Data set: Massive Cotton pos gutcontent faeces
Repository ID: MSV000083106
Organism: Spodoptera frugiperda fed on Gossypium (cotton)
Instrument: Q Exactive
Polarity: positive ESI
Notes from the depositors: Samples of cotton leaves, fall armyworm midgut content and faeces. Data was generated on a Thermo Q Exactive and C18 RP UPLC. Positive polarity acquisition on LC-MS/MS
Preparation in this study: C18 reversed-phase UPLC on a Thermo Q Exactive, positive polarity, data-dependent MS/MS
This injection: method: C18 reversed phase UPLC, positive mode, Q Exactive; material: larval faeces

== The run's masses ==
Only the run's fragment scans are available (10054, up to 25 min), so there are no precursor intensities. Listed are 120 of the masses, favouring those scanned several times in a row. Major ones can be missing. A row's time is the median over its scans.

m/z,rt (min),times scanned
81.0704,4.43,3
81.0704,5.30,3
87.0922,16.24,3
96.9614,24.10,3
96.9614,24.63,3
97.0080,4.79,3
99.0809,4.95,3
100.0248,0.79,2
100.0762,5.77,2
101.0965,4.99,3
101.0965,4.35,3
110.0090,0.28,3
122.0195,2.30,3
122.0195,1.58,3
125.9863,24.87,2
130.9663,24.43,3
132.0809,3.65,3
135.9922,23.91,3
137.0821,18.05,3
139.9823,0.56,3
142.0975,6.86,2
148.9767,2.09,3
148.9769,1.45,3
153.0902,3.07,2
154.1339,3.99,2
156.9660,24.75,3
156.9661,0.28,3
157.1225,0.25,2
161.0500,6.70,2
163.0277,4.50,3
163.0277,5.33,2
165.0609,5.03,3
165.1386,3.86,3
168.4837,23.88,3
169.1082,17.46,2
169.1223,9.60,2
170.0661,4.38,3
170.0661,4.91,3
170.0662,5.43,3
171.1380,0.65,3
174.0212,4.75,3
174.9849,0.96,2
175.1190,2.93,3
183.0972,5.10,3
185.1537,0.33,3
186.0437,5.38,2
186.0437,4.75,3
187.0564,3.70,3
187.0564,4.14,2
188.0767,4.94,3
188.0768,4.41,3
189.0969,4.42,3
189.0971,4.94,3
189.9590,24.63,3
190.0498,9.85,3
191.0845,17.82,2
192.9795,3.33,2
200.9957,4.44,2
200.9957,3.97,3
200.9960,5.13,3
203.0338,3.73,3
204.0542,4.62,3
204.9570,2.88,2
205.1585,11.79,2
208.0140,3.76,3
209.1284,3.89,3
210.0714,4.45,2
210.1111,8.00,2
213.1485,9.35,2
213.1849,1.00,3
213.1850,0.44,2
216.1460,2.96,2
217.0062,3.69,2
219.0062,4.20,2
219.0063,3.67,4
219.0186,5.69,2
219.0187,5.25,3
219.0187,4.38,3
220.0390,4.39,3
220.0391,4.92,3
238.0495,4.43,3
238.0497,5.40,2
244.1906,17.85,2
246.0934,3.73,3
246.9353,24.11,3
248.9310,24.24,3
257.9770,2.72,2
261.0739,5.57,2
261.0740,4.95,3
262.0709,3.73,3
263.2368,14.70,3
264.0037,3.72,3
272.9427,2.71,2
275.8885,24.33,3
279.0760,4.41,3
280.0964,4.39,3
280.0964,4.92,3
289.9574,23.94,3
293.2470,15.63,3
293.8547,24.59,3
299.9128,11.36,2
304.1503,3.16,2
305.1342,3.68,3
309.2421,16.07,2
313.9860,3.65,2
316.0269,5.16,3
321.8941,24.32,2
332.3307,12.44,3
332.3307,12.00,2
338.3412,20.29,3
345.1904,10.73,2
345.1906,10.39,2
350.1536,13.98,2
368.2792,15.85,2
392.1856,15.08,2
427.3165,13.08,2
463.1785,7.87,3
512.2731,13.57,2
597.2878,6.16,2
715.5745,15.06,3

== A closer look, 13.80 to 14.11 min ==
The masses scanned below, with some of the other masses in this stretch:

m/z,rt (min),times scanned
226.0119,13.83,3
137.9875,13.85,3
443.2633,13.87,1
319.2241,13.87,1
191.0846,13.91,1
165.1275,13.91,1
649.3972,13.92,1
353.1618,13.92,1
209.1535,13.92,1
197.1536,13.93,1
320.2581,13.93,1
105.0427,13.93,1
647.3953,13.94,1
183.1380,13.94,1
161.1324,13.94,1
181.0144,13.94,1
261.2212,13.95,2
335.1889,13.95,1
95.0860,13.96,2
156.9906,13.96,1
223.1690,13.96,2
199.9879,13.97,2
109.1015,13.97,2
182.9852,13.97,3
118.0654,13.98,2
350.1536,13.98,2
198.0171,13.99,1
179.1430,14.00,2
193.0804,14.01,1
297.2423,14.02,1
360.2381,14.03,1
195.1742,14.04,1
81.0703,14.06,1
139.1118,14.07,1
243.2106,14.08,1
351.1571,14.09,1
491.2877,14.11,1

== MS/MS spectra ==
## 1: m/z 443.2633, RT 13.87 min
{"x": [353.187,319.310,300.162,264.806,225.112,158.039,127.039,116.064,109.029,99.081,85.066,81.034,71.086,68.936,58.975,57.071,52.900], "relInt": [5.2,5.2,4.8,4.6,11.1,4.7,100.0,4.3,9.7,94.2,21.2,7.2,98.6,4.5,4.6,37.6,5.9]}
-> Peaks explained: 225.112 C12H17O4+, 127.039 C6H7O3+, 99.081 C6H11O+, 85.066 C5H9O+, 71.086 C5H11+, 57.071 C4H9+. Composition C23H39O8+; not identified further. Confidence 0.98.

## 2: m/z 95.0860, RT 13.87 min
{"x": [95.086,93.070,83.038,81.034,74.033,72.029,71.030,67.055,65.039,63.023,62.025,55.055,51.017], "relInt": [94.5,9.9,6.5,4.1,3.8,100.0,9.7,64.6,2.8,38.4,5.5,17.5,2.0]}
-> Neutral losses: C2H4 to 67.055. Fragments with one fitting formula: 93.070 C7H9+, 67.055 C5H7+, 55.055 C4H7+.

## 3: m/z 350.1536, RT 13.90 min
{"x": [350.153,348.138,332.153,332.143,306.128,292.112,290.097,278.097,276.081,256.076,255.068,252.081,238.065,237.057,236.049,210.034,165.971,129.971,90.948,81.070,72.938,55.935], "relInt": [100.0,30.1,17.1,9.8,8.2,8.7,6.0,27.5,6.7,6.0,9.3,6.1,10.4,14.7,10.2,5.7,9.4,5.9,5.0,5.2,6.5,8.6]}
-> Fragments with one fitting formula: 81.070 C6H9+.

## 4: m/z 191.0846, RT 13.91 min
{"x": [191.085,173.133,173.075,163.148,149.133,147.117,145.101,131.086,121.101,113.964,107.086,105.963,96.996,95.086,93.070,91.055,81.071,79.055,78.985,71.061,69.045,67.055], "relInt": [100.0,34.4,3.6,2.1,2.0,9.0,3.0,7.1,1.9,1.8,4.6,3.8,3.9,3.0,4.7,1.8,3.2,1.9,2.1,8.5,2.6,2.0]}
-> Neutral losses: H2O to 173.075. Fragments with one fitting formula: 95.086 C7H11+, 81.071 C6H9+, 71.061 C3H7N2+, 69.045 C3H5N2+, 67.055 C5H7+.

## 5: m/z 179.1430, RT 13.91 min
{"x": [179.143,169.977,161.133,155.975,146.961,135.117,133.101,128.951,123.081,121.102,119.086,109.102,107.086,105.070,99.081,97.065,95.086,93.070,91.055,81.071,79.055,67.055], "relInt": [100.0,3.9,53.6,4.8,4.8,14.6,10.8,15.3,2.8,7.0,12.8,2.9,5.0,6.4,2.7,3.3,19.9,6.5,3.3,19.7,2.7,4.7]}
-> Peaks explained: 161.133 C12H17+, 95.086 C7H11+, 81.071 C6H9+. Composition C12H19O+; not identified further. Confidence 1.00.

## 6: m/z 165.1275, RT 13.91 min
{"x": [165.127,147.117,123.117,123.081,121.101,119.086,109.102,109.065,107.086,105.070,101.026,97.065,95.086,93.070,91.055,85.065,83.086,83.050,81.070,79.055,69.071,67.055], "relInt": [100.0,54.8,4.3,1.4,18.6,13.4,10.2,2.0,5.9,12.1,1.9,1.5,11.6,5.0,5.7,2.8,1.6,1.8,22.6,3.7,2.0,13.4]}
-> Assigned ions: 147.117 C11H15+, 121.101 C9H13+, 119.086 C9H11+, 105.070 C8H9+, 81.070 C6H9+, 67.055 C5H7+. Composition C11H17O+; not identified further. Confidence 1.00. Likely class: Organooxygen compounds.

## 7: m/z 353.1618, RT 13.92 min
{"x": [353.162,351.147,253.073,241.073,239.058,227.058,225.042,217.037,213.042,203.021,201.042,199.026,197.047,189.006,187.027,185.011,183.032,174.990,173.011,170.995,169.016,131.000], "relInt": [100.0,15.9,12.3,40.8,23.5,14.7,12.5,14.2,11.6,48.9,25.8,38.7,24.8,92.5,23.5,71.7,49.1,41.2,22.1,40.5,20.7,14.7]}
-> Assigned ions: 203.021 C5H4FN4O4+, 189.006 C4H2FN4O4+, 185.011 C5H2FN4O3+. Level 4: C16H22FN4O4+.

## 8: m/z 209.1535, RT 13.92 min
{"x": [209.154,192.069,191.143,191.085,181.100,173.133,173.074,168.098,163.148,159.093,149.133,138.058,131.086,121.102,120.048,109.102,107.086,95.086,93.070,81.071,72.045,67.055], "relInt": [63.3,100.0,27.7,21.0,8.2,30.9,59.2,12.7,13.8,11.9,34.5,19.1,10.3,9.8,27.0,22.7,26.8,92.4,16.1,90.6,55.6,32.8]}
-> Neutral losses: H2O to 191.143, 2 H2O to 173.133, CH2O2 to 163.148, C2H4O2 to 149.133. Assigned ions: 149.133 C11H17+, 95.086 C7H11+, 81.071 C6H9+. Composition C13H21O2+; not identified further. Confidence 0.92.

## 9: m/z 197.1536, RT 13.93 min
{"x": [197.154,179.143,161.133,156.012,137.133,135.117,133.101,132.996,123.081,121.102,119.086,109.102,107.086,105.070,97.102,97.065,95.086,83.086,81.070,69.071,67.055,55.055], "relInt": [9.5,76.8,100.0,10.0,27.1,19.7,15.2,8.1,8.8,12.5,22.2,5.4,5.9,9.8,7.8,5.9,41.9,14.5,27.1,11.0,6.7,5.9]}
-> Fragments: 179.143 C12H19O+, 161.133 C12H17+, 95.086 C7H11+, 81.070 C6H9+. Composition C12H21O2+; not identified further. Confidence 1.00.

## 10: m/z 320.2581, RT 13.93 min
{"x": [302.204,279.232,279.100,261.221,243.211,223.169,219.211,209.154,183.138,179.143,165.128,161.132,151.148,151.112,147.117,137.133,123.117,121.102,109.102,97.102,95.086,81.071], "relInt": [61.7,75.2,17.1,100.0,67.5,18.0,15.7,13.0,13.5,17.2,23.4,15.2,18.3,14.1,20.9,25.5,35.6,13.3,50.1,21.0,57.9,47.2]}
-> Assigned ions: 279.232 C18H31O2+, 261.221 C18H29O+. Composition C20H34NO2+; not identified further. Confidence 0.94.

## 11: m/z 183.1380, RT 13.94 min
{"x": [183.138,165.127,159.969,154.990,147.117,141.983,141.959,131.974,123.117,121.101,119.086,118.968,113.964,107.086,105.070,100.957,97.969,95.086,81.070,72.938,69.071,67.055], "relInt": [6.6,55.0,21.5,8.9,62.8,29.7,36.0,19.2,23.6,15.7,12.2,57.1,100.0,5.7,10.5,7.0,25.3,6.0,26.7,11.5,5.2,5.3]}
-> Neutral losses: H2O to 165.127, 2 H2O to 147.117, C2H4O2 to 123.117. Assigned product ions: 165.127 C11H17O+, 147.117 C11H15+, 123.117 C9H15+, 81.070 C6H9+. Ion C11H19O2+, likely [M+H]+ of C11H18O2; structure open. Much of the strong signal is not assigned to this ion.

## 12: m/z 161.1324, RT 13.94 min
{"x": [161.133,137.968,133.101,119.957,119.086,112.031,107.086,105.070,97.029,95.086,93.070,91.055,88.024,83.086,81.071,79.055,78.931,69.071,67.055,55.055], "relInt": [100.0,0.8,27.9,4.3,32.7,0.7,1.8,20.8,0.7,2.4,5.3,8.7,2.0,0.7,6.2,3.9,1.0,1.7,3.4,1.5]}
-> Assigned ions: 133.101 C10H13+, 119.086 C9H11+, 105.070 C8H9+, 91.055 C7H7+. Composition C12H17+; not identified further. Confidence 0.99.

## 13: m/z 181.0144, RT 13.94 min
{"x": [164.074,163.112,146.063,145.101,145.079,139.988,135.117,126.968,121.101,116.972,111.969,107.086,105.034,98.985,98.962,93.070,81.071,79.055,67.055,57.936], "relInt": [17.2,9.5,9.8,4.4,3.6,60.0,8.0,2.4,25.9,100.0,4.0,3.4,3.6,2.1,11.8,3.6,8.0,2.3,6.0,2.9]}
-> Likely inorganic or metal-containing ion. Confidence 0.80.

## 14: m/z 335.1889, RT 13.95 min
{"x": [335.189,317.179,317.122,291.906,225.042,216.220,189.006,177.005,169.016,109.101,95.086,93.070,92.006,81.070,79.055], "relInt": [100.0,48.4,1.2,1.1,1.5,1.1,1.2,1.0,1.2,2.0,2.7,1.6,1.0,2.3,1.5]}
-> Neutral losses: H2O to 317.179. Fragments with one fitting formula: 95.086 C7H11+. Ranked ion formulas (unconfirmed): C16H31O5S+ 0.13.

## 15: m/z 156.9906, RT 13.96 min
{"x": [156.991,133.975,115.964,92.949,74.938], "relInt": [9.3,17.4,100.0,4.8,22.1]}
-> Likely inorganic or metal-containing ion. Confidence 0.80.

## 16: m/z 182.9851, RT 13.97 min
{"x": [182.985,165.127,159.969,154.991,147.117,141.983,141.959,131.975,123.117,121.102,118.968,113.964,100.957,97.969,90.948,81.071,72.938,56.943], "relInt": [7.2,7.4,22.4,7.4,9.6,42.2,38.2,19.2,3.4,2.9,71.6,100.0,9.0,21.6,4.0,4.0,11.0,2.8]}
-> Likely iron adduct ion: FeC5H7N2O2+. Confidence 0.93.

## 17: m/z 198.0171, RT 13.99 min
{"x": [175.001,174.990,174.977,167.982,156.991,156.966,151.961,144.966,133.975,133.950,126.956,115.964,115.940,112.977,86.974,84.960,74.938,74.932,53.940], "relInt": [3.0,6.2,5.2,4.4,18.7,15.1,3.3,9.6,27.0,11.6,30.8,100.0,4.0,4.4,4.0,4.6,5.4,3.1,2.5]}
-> Likely inorganic or metal-containing ion. Confidence 0.80.

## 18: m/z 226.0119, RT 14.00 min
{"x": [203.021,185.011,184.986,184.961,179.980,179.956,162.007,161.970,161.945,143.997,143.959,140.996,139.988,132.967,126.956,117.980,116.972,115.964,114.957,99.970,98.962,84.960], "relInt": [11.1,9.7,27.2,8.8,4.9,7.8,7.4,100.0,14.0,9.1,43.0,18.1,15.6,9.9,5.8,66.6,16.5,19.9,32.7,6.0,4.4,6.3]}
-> Likely inorganic or metal-containing ion. Confidence 0.80.

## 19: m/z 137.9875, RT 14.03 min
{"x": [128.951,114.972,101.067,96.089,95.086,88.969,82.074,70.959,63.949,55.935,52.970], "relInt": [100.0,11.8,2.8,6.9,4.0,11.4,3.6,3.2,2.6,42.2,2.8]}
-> Likely inorganic or metal-containing ion. Confidence 0.80.

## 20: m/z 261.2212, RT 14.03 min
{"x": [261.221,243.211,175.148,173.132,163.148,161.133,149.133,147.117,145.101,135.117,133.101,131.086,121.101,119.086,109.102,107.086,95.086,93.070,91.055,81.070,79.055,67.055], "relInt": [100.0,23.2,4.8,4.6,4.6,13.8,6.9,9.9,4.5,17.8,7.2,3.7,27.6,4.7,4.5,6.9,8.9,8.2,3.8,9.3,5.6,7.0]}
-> Fragments: 243.211 C18H27+, 135.117 C10H15+, 121.101 C9H13+. Composition C18H29O+; not identified further. Confidence 1.00. Likely class: Fatty Acyls.

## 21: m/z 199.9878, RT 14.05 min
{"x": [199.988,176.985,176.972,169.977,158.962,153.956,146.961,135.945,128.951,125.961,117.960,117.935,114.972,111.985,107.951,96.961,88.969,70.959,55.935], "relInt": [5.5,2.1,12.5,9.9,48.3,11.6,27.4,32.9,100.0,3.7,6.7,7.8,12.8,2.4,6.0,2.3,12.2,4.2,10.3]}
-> Likely inorganic or metal-containing ion. Confidence 0.80.

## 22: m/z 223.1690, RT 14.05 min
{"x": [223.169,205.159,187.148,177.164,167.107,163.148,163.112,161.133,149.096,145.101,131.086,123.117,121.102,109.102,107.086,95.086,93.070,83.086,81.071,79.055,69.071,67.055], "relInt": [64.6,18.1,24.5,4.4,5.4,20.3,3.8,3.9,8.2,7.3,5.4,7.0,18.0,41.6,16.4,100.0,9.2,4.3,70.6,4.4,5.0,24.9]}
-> Fragments: 95.086 C7H11+, 81.071 C6H9+. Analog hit: FA 18:3 | [M+H]+ | delta -56.0626 | -C4H8. 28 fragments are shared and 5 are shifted. That gives C14H22O2 ([M+H]+). Most simply C4H8 fewer (shorter chain), position undetermined. The link is tentative.

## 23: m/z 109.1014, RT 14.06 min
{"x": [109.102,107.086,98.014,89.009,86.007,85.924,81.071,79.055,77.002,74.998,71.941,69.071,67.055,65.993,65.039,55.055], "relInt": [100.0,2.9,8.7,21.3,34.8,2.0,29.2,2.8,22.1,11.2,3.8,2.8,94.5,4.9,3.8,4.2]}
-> Composition C8H13+; not identified further. May be an in-source fragment. Confidence 0.96.

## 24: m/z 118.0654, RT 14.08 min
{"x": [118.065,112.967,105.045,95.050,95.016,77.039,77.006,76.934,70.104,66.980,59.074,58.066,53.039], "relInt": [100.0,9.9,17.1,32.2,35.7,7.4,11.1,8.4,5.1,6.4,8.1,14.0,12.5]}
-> Best ion formula, uncertain: C8H8N+. The call may need more than this one scan.

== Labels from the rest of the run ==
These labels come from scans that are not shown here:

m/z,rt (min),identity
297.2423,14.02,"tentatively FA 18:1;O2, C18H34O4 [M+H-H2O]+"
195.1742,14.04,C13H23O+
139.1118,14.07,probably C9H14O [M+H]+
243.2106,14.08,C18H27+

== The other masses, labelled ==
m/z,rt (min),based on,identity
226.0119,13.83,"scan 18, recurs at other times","probably an inorganic or metal-containing ion (perhaps background, or a peak's tail)"
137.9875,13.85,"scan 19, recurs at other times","probably an inorganic or metal-containing ion (perhaps background, or a peak's tail)"
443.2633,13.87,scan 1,C23H39O8+
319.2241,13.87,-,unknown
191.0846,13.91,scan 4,unknown
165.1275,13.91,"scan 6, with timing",probably [M+H-H2O]+ of the molecule that gives 183.1380 (C11H18O2)
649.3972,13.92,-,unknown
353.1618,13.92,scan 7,C16H22FN4O4+
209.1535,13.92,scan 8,C13H21O2+
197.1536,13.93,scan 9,C12H21O2+
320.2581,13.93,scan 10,C20H34NO2+
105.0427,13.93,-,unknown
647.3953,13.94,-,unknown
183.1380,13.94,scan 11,probably C11H18O2 [M+H]+ (the spectrum may be mixed)
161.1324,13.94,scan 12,C12H17+
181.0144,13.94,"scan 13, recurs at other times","probably an inorganic or metal-containing ion (perhaps background, or a peak's tail)"
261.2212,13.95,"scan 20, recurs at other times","C18H29O+ (perhaps background, or a peak's tail)"
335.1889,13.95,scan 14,unknown
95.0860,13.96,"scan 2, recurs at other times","unknown (perhaps background, or a peak's tail)"
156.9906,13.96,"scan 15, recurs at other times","probably an inorganic or metal-containing ion (perhaps background, or a peak's tail)"
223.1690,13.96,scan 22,probably C14H22O2 [M+H]+
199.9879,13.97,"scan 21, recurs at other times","probably an inorganic or metal-containing ion (perhaps background, or a peak's tail)"
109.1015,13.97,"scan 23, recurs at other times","probably C8H13+ (perhaps background, or a peak's tail)"
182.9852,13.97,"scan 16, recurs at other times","probably an iron adduct ion (perhaps background, or a peak's tail)"
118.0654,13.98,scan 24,tentatively C8H8N+
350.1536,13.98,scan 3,unknown
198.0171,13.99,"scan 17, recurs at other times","probably an inorganic or metal-containing ion (perhaps background, or a peak's tail)"
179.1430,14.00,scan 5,C12H19O+
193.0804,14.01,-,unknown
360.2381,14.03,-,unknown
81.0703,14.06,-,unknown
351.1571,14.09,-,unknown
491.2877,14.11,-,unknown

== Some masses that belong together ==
- At 13.94 min, 2 masses probably come from one molecule, C11H18O2: 183.1380 [M+H]+ and 165.1275 [M+H-H2O]+.